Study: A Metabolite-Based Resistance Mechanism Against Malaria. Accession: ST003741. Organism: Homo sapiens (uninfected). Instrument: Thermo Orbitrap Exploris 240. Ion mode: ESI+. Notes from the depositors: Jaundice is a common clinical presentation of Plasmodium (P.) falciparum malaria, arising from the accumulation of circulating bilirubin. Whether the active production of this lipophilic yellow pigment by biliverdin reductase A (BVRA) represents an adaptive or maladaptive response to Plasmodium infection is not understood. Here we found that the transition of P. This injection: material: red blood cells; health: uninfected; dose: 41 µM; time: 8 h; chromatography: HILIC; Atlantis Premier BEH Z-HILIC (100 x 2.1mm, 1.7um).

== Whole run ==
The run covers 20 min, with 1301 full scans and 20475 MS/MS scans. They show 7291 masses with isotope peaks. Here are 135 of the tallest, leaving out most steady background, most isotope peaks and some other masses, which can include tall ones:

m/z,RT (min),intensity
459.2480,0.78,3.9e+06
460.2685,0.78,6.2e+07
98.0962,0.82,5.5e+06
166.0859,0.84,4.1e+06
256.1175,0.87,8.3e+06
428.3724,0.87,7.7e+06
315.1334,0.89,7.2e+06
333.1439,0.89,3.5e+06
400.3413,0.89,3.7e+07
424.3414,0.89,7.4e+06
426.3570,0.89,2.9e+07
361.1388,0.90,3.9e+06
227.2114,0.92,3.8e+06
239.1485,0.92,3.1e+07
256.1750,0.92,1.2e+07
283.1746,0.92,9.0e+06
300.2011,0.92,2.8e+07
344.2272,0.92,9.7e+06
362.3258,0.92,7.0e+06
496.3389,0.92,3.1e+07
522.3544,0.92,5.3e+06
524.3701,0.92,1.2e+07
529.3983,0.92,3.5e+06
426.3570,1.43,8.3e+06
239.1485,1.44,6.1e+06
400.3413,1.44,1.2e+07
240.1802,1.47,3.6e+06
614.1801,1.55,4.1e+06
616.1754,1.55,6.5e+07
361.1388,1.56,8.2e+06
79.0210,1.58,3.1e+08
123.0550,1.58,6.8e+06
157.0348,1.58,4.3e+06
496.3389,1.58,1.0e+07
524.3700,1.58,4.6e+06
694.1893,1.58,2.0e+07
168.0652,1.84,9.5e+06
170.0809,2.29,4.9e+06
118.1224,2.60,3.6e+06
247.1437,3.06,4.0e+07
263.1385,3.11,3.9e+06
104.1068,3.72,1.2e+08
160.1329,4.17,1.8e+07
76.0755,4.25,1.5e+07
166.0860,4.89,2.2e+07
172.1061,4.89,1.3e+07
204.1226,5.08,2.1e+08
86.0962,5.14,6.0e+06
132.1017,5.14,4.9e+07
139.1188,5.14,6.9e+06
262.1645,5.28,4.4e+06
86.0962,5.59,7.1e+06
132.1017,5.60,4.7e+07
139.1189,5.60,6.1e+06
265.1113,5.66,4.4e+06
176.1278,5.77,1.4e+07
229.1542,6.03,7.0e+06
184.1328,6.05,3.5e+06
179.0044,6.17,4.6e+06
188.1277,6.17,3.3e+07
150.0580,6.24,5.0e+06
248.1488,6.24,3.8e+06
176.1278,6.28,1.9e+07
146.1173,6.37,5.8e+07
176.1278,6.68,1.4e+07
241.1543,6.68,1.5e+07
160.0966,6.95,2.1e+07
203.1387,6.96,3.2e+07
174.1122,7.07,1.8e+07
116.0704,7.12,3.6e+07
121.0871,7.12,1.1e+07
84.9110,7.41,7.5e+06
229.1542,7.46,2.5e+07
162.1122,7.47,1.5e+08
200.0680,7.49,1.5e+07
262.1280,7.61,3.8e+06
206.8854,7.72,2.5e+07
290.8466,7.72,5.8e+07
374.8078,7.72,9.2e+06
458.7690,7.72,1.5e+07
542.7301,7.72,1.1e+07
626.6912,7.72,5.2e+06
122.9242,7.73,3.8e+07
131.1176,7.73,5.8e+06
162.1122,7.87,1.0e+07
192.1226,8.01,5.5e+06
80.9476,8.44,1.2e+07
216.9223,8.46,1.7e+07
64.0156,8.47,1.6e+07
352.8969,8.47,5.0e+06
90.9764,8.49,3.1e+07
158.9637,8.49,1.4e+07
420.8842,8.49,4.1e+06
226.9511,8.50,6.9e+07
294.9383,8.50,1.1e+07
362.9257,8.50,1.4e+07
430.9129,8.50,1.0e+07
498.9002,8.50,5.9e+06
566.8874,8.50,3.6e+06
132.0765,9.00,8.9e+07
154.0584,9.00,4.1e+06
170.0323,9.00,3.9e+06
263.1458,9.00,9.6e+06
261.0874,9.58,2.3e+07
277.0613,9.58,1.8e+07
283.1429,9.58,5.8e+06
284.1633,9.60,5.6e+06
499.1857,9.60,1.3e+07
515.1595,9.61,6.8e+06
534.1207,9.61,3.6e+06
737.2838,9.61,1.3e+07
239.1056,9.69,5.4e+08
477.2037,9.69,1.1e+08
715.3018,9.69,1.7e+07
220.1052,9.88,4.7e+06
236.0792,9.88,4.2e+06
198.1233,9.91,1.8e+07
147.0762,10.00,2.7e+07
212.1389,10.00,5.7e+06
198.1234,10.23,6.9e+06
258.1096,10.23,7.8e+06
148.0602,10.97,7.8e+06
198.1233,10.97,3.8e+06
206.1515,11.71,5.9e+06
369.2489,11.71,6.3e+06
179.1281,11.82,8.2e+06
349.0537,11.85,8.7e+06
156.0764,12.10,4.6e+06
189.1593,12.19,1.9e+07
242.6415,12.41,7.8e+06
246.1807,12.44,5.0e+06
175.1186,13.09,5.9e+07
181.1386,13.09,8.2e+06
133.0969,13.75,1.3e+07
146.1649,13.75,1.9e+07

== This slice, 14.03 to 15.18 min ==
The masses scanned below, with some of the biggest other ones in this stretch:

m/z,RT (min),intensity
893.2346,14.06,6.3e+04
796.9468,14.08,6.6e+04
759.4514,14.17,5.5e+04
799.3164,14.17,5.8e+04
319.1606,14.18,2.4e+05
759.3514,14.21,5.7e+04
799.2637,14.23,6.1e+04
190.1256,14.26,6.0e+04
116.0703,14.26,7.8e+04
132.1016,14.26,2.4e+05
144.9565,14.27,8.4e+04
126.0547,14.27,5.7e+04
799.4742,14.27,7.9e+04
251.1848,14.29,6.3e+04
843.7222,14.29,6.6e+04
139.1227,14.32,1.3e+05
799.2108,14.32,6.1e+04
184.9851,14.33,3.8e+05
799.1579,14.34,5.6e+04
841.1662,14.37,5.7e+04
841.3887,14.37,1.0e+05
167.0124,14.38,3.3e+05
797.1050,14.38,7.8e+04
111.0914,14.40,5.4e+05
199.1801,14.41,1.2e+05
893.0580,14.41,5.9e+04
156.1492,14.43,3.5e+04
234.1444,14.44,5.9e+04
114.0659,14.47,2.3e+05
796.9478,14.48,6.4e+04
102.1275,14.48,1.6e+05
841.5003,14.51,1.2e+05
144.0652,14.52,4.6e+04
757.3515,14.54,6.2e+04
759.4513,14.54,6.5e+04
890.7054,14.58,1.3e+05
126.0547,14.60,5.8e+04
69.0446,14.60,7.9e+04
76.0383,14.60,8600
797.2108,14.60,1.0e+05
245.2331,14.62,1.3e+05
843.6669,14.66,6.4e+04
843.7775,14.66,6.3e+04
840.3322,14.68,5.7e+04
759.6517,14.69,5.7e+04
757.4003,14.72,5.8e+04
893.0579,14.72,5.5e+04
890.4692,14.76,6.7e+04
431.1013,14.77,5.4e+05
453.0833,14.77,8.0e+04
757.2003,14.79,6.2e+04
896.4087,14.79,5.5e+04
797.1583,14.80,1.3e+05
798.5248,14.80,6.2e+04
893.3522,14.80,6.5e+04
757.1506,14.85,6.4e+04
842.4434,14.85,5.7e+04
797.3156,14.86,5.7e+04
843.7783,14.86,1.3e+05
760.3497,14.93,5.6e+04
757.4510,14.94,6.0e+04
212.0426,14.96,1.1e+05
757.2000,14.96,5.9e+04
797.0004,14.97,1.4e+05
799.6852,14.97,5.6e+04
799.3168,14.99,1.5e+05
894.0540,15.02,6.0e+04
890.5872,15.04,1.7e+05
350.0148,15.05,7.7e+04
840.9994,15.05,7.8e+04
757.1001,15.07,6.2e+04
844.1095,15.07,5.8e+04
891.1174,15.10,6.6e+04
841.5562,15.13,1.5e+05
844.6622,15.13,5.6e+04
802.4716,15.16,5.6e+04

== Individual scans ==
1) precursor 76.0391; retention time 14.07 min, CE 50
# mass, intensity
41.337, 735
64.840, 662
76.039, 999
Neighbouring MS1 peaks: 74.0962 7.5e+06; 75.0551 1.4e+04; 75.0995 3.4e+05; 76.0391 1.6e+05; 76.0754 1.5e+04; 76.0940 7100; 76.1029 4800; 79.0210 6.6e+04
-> Ion formula probably C2H6NO2+. This scan alone may not settle the call. Much of the strong signal is not assigned to this ion.

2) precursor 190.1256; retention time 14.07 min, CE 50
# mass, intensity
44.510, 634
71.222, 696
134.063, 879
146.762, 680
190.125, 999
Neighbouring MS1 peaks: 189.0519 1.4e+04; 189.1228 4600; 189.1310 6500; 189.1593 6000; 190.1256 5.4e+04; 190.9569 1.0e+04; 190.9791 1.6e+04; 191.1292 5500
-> Ion formula C9H20NOS+; adduct and structure open. This scan alone may not settle the call. Much of the strong signal is not assigned to this ion.

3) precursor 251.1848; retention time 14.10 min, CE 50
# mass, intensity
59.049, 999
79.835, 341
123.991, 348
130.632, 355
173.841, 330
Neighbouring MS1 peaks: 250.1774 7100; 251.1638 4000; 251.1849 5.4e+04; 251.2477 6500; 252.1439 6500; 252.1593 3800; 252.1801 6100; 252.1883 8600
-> Ion formula probably C12H27O5+. Much of the strong signal is not assigned to this ion.

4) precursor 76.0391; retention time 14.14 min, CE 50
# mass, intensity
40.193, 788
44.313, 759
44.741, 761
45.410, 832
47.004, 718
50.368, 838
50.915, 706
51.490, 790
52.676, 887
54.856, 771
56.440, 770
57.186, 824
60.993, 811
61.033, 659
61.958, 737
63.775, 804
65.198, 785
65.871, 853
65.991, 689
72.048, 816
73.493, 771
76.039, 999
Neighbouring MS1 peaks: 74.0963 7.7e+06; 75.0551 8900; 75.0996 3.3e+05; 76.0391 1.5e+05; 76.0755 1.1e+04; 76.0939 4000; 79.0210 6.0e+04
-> Ion formula probably C2H6NO2+. Much of the strong signal is not assigned to this ion.

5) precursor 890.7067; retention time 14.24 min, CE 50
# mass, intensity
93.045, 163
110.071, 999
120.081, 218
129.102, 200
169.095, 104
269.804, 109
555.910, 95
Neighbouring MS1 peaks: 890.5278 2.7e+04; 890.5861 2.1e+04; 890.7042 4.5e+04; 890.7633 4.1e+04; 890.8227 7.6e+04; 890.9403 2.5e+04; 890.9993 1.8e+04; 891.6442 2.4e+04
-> Formula: undetermined. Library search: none. The spectrum may be mixed.

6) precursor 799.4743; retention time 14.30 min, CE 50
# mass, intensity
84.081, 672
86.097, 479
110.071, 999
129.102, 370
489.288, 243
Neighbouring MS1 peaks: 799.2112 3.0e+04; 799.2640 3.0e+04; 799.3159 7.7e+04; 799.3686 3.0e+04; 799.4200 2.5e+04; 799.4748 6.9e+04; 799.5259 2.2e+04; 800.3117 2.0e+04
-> Formula: undetermined. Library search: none. The spectrum may be mixed.

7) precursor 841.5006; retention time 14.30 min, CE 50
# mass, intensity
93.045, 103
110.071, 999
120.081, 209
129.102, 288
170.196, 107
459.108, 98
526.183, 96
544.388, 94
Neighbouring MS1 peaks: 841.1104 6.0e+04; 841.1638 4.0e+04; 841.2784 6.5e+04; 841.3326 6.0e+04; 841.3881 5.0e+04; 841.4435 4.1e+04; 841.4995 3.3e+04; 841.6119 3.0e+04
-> Formula: undetermined. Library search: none. The spectrum may be mixed.

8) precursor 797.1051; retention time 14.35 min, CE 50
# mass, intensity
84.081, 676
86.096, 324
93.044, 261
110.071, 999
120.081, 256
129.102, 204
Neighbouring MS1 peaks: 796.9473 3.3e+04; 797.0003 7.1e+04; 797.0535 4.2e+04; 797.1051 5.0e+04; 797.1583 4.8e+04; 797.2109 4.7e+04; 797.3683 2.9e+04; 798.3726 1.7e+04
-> Formula: undetermined. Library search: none. The spectrum may be mixed.

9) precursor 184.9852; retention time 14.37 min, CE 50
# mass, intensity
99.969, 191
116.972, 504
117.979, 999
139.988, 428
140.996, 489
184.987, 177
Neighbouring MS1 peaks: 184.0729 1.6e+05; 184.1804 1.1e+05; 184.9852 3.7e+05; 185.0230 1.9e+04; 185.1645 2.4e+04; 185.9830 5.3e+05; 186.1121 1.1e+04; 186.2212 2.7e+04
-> Likely inorganic or metal-containing ion.

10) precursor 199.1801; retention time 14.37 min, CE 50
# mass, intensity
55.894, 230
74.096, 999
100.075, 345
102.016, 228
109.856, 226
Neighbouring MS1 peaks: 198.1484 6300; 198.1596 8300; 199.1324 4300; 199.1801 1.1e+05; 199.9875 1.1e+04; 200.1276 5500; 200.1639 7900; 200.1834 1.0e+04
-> Ion C11H23N2O+, likely [M+H]+ of C11H22N2O; structure open. Class: Organic carbonic acids and derivatives.
Peaks:
- 100.075 C5H10NO+ (loss of C6H13N)
- 74.096 C4H12N+
Chance of each structure for C11H22N2O [M+H]+:
- 3-cyclohexyl-1,1-diethylurea, CCN(CC)C(=O)NC1CCCCC1, p=0.37
- not listed, p=0.63

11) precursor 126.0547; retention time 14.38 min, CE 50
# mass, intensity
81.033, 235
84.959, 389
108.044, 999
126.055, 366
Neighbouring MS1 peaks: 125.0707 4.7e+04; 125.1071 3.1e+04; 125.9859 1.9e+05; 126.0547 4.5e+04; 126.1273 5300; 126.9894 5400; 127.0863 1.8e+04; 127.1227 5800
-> Ion C6H8NO2+, likely [M+H]+ of C6H7NO2; structure open. The spectrum may be mixed.
Peaks:
- 126.055 precursor
- 108.044 C6H6NO+ (loss of H2O)
- 81.033 C5H5O+ (loss of CH3NO)

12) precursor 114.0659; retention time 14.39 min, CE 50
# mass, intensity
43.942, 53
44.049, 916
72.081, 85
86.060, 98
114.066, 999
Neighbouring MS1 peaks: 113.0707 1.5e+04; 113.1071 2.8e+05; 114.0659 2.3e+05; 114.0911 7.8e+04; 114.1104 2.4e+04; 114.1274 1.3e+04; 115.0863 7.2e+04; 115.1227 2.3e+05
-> Ion C4H8N3O+, likely [M+H]+ of C4H7N3O; structure open.
Peaks:
- 114.066 precursor
- 44.049 C2H6N+ (loss of C2H2N2O)
Chance of each structure for C4H7N3O [M+H]+:
- Creatinine, CN1CC(=O)NC1=N, p=0.34
- not listed, p=0.66

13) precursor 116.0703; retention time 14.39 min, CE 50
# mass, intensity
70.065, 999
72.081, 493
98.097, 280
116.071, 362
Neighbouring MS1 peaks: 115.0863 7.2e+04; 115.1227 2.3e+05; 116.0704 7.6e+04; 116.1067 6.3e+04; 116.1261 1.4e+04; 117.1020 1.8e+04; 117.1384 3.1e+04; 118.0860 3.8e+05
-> Tentatively Proline, O=C(O)C1CCCN1 (C5H9NO2, [M+H]+). The spectrum may be mixed.
Peaks:
- 116.071 precursor
- 72.081 C4H10N+ (loss of CO2)
- 70.065 C4H8N+ (loss of CH2O2)
Chance of each structure for C5H9NO2 [M+H]+:
- Proline, O=C(O)C1CCCN1, p=0.52
- Allylglycine, C=CCC(N)C(=O)O, p=0.03
- not listed, p=0.45

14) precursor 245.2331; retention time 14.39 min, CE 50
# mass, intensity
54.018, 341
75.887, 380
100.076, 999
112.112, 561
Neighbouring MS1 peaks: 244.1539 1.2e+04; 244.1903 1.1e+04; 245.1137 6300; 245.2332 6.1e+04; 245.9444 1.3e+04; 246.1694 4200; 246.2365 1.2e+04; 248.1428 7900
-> Tentatively N1-acetylspermine, CC(=O)NCCCNCCCCNCCCN (C12H28N4O, [M+H]+). This scan alone may not settle the call.
Peaks:
- 112.112 C7H14N+
- 100.076 C5H10NO+
Chance of each structure for C12H28N4O [M+H]+:
- N1-acetylspermine, CC(=O)NCCCNCCCCNCCCN, p=0.58
- CC(=O)NCCCCNCCCNCCCN, p=0.23
- not listed, p=0.19

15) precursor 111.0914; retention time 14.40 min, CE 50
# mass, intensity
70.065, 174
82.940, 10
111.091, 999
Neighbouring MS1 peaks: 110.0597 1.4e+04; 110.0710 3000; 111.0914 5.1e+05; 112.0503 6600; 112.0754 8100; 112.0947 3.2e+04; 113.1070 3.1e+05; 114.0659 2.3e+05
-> Ion formula C6H11N2+; adduct and structure open. This scan alone may not settle the call.
Peaks:
- 111.091 precursor
- 70.065 C4H8N+ (loss of C2H3N)

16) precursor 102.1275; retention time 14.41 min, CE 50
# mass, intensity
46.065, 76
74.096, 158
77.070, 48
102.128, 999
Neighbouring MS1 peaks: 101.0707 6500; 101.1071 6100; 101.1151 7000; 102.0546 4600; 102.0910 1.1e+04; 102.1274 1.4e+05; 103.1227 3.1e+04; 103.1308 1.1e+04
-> Ion C6H16N+, likely [M+H]+ of C6H15N; structure open. Class: Organonitrogen compounds.
Peaks:
- 102.128 precursor
- 74.096 C4H12N+ (loss of C2H4)
- 46.065 C2H8N+ (loss of C4H8)
Chance of each structure for C6H15N [M+H]+:
- Triethylamine, CCN(CC)CC, p=0.48
- hexylamine, CCCCCCN, p=0.07
- not listed, p=0.45

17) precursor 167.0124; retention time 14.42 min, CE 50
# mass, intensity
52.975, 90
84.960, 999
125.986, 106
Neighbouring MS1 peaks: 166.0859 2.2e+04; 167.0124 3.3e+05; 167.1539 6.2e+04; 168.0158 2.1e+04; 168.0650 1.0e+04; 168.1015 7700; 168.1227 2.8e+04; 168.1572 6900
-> Reads as calcium adduct ion (CaC5H7N2O2+). This scan alone may not settle the call.

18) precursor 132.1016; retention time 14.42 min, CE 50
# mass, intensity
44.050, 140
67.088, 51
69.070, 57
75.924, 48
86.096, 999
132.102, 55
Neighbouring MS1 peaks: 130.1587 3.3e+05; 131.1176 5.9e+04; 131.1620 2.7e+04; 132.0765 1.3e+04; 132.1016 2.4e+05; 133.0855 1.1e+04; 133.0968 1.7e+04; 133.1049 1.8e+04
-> [M+H]+ of C6H13NO2; probably Leucine, CC(C)CC(N)C(=O)O or a near isomer.
Peaks:
- 132.102 precursor
- 86.096 C5H12N+ (loss of CH2O2)
- 69.070 C5H9+ (loss of CH5NO2)
- 44.050 C2H6N+ (loss of C4H8O2)

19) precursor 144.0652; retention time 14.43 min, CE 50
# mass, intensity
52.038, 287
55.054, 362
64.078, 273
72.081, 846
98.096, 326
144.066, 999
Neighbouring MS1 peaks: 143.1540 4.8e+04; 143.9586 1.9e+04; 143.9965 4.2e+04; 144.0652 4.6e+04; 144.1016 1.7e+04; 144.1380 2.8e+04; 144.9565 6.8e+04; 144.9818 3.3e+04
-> Ion C6H10NO3+, likely [M+H]+ of C6H9NO3; structure open. The spectrum may be mixed.
Peaks:
- 144.066 precursor
- 72.081 C4H10N+ (loss of C2O3)
- 55.054 C4H7+ (loss of C2H3NO3)
Chance of each structure for C6H9NO3 [M+H]+:
- Trimethadione, CN1C(=O)OC(C)(C)C1=O, p=0.41
- 5,5-dimethylmorpholine-2,3-dione, CC1(C)COC(=O)C(=O)N1, p=0.12
- 4-ethyl-4,5-dihydro-1,3-oxazole-2-carboxylic acid, CCC1COC(C(=O)O)=N1, p=0.07
- 3-amino-3,4-dimethyloxolane-2,5-dione, CC1C(=O)OC(=O)C1(C)N, p=0.05
- not listed, p=0.35

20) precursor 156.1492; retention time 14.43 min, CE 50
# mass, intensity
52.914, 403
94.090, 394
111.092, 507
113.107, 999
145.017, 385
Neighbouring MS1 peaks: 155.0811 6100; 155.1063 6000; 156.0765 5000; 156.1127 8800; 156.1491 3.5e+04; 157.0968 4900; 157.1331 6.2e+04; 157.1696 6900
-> Ion C8H18N3+, likely [M+H]+ of C8H17N3; structure open.
Peaks:
- 113.107 C6H13N2+ (loss of C2H5N)
- 111.092 C6H11N2+ (loss of C2H7N)
Chance of each structure for C8H17N3 [M+H]+:
- 1-Ethyl-3-(3-dimethylaminopropyl)carbodiimide, CCN=C=NCCCN(C)C, p=0.44
- 2-(2-propyl-4,5-dihydroimidazol-1-yl)ethanamine, CCCC1=NCCN1CCN, p=0.04
- 2-(3-ethyl-1,2-dihydroimidazol-5-yl)-N-methylethanamine, CCN1C=C(CCNC)NC1, p=0.04
- not listed, p=0.48

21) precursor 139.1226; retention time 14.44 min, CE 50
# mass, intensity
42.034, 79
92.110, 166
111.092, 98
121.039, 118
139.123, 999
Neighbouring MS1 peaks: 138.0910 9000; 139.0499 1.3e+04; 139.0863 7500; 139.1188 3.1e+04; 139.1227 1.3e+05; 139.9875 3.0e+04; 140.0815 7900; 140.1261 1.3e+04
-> Ion formula C8H15N2+; adduct and structure open. This scan alone may not settle the call.

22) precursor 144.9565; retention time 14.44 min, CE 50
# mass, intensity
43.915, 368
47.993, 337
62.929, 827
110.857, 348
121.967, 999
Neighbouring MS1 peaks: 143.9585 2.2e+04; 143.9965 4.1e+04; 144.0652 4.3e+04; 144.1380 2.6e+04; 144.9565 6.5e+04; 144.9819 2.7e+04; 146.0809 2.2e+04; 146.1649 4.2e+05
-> Likely inorganic or metal-containing ion. The spectrum may be mixed.

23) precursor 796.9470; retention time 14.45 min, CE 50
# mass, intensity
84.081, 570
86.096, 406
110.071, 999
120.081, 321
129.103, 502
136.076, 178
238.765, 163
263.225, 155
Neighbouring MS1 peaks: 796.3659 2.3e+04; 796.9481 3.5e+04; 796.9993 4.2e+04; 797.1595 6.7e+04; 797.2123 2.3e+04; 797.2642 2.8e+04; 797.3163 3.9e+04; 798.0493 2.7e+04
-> Formula: undetermined. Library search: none. The spectrum may be mixed.

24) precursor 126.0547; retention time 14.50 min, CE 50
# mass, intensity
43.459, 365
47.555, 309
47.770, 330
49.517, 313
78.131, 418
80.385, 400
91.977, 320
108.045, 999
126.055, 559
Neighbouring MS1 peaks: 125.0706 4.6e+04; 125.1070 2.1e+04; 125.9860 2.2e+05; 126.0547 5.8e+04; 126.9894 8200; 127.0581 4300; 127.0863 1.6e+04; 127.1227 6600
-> Ion formula C6H8NO2+; adduct and structure open. This scan alone may not settle the call. Much of the strong signal is not assigned to this ion. The spectrum may be mixed.

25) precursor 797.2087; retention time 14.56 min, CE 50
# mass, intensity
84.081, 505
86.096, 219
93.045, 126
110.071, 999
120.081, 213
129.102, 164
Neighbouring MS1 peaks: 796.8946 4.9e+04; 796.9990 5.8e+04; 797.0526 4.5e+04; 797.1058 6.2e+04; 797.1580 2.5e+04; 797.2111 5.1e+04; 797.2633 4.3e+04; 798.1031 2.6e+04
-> Formula: undetermined. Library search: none. The spectrum may be mixed.

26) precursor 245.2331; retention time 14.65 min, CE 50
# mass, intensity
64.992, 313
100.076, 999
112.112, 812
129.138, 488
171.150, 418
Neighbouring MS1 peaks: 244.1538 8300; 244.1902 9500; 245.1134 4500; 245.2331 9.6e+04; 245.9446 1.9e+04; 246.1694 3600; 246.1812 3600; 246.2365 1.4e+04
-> C12H28N4O, seen as [M+H]+; assigned to N1-acetylspermine, CC(=O)NCCCNCCCCNCCCN.
Peaks:
- 171.150 C9H19N2O+ (*CCCCNCCCNC(C)=O)
- 129.138 C7H17N2+ (*CCCCNCCCN)
- 112.112 C7H14N+
- 100.076 C5H10NO+ (*CCCNC(C)=O)
Chance of each structure for C12H28N4O [M+H]+:
- N1-acetylspermine, CC(=O)NCCCNCCCCNCCCN, p=0.92
- not listed, p=0.08

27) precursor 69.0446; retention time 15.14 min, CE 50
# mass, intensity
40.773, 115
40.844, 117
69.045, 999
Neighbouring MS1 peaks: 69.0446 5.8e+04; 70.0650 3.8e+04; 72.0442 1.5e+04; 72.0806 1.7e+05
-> Ion formula C3H5N2+; adduct and structure open. May be an in-source fragment.

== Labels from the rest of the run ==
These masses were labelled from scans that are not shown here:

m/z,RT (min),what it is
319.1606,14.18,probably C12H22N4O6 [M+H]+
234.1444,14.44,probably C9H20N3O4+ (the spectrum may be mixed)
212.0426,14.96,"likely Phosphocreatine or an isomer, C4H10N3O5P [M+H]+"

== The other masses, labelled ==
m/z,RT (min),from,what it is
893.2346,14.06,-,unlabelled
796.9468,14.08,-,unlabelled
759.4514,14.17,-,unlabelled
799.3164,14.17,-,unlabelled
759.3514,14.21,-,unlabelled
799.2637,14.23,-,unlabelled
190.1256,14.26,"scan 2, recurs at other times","probably C9H20NOS+ (the spectrum may be mixed) (perhaps background, or a peak's tail)"
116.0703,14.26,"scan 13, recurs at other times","tentatively Proline, C5H9NO2 [M+H]+ (the spectrum may be mixed) (perhaps background, or a peak's tail)"
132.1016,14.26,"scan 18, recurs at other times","likely Leucine or an isomer, C6H13NO2 [M+H]+ (perhaps background, or a peak's tail)"
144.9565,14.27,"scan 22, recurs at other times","probably an inorganic or metal-containing ion (perhaps background, or a peak's tail)"
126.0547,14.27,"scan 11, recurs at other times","probably C6H7NO2 [M+H]+ (the spectrum may be mixed) (perhaps background, or a peak's tail)"
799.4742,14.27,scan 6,unlabelled
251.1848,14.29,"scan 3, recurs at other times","tentatively C12H27O5+ (the spectrum may be mixed) (perhaps background, or a peak's tail)"
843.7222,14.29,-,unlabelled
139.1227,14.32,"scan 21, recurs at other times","probably C8H15N2+ (perhaps background, or a peak's tail)"
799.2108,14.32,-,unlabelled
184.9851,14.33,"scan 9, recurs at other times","probably an inorganic or metal-containing ion (perhaps background, or a peak's tail)"
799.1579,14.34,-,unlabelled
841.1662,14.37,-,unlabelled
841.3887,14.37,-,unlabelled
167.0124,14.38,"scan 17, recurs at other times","probably a calcium adduct ion (perhaps background, or a peak's tail)"
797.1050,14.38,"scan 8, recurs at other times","unlabelled (perhaps background, or a peak's tail)"
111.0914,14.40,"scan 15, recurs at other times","probably C6H11N2+ (perhaps background, or a peak's tail)"
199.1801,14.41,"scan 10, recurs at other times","probably C11H22N2O [M+H]+ (perhaps background, or a peak's tail)"
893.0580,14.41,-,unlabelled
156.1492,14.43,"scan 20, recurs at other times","probably C8H17N3 [M+H]+ (perhaps background, or a peak's tail)"
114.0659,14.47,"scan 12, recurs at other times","probably C4H7N3O [M+H]+ (perhaps background, or a peak's tail)"
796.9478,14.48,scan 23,unlabelled
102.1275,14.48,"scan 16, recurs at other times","probably C6H15N [M+H]+ (perhaps background, or a peak's tail)"
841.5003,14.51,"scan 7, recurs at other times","unlabelled (perhaps background, or a peak's tail)"
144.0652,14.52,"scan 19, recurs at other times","probably C6H9NO3 [M+H]+ (the spectrum may be mixed) (perhaps background, or a peak's tail)"
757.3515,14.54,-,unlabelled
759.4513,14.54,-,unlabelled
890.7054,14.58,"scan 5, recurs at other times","unlabelled (perhaps background, or a peak's tail)"
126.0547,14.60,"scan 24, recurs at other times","probably C6H8NO2+ (the spectrum may be mixed) (perhaps background, or a peak's tail)"
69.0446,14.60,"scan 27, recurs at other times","probably C3H5N2+ (perhaps background, or a peak's tail)"
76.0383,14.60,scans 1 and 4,tentatively C2H6NO2+ (the spectrum may be mixed)
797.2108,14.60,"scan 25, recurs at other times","unlabelled (perhaps background, or a peak's tail)"
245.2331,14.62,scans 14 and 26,"N1-acetylspermine, C12H28N4O [M+H]+"
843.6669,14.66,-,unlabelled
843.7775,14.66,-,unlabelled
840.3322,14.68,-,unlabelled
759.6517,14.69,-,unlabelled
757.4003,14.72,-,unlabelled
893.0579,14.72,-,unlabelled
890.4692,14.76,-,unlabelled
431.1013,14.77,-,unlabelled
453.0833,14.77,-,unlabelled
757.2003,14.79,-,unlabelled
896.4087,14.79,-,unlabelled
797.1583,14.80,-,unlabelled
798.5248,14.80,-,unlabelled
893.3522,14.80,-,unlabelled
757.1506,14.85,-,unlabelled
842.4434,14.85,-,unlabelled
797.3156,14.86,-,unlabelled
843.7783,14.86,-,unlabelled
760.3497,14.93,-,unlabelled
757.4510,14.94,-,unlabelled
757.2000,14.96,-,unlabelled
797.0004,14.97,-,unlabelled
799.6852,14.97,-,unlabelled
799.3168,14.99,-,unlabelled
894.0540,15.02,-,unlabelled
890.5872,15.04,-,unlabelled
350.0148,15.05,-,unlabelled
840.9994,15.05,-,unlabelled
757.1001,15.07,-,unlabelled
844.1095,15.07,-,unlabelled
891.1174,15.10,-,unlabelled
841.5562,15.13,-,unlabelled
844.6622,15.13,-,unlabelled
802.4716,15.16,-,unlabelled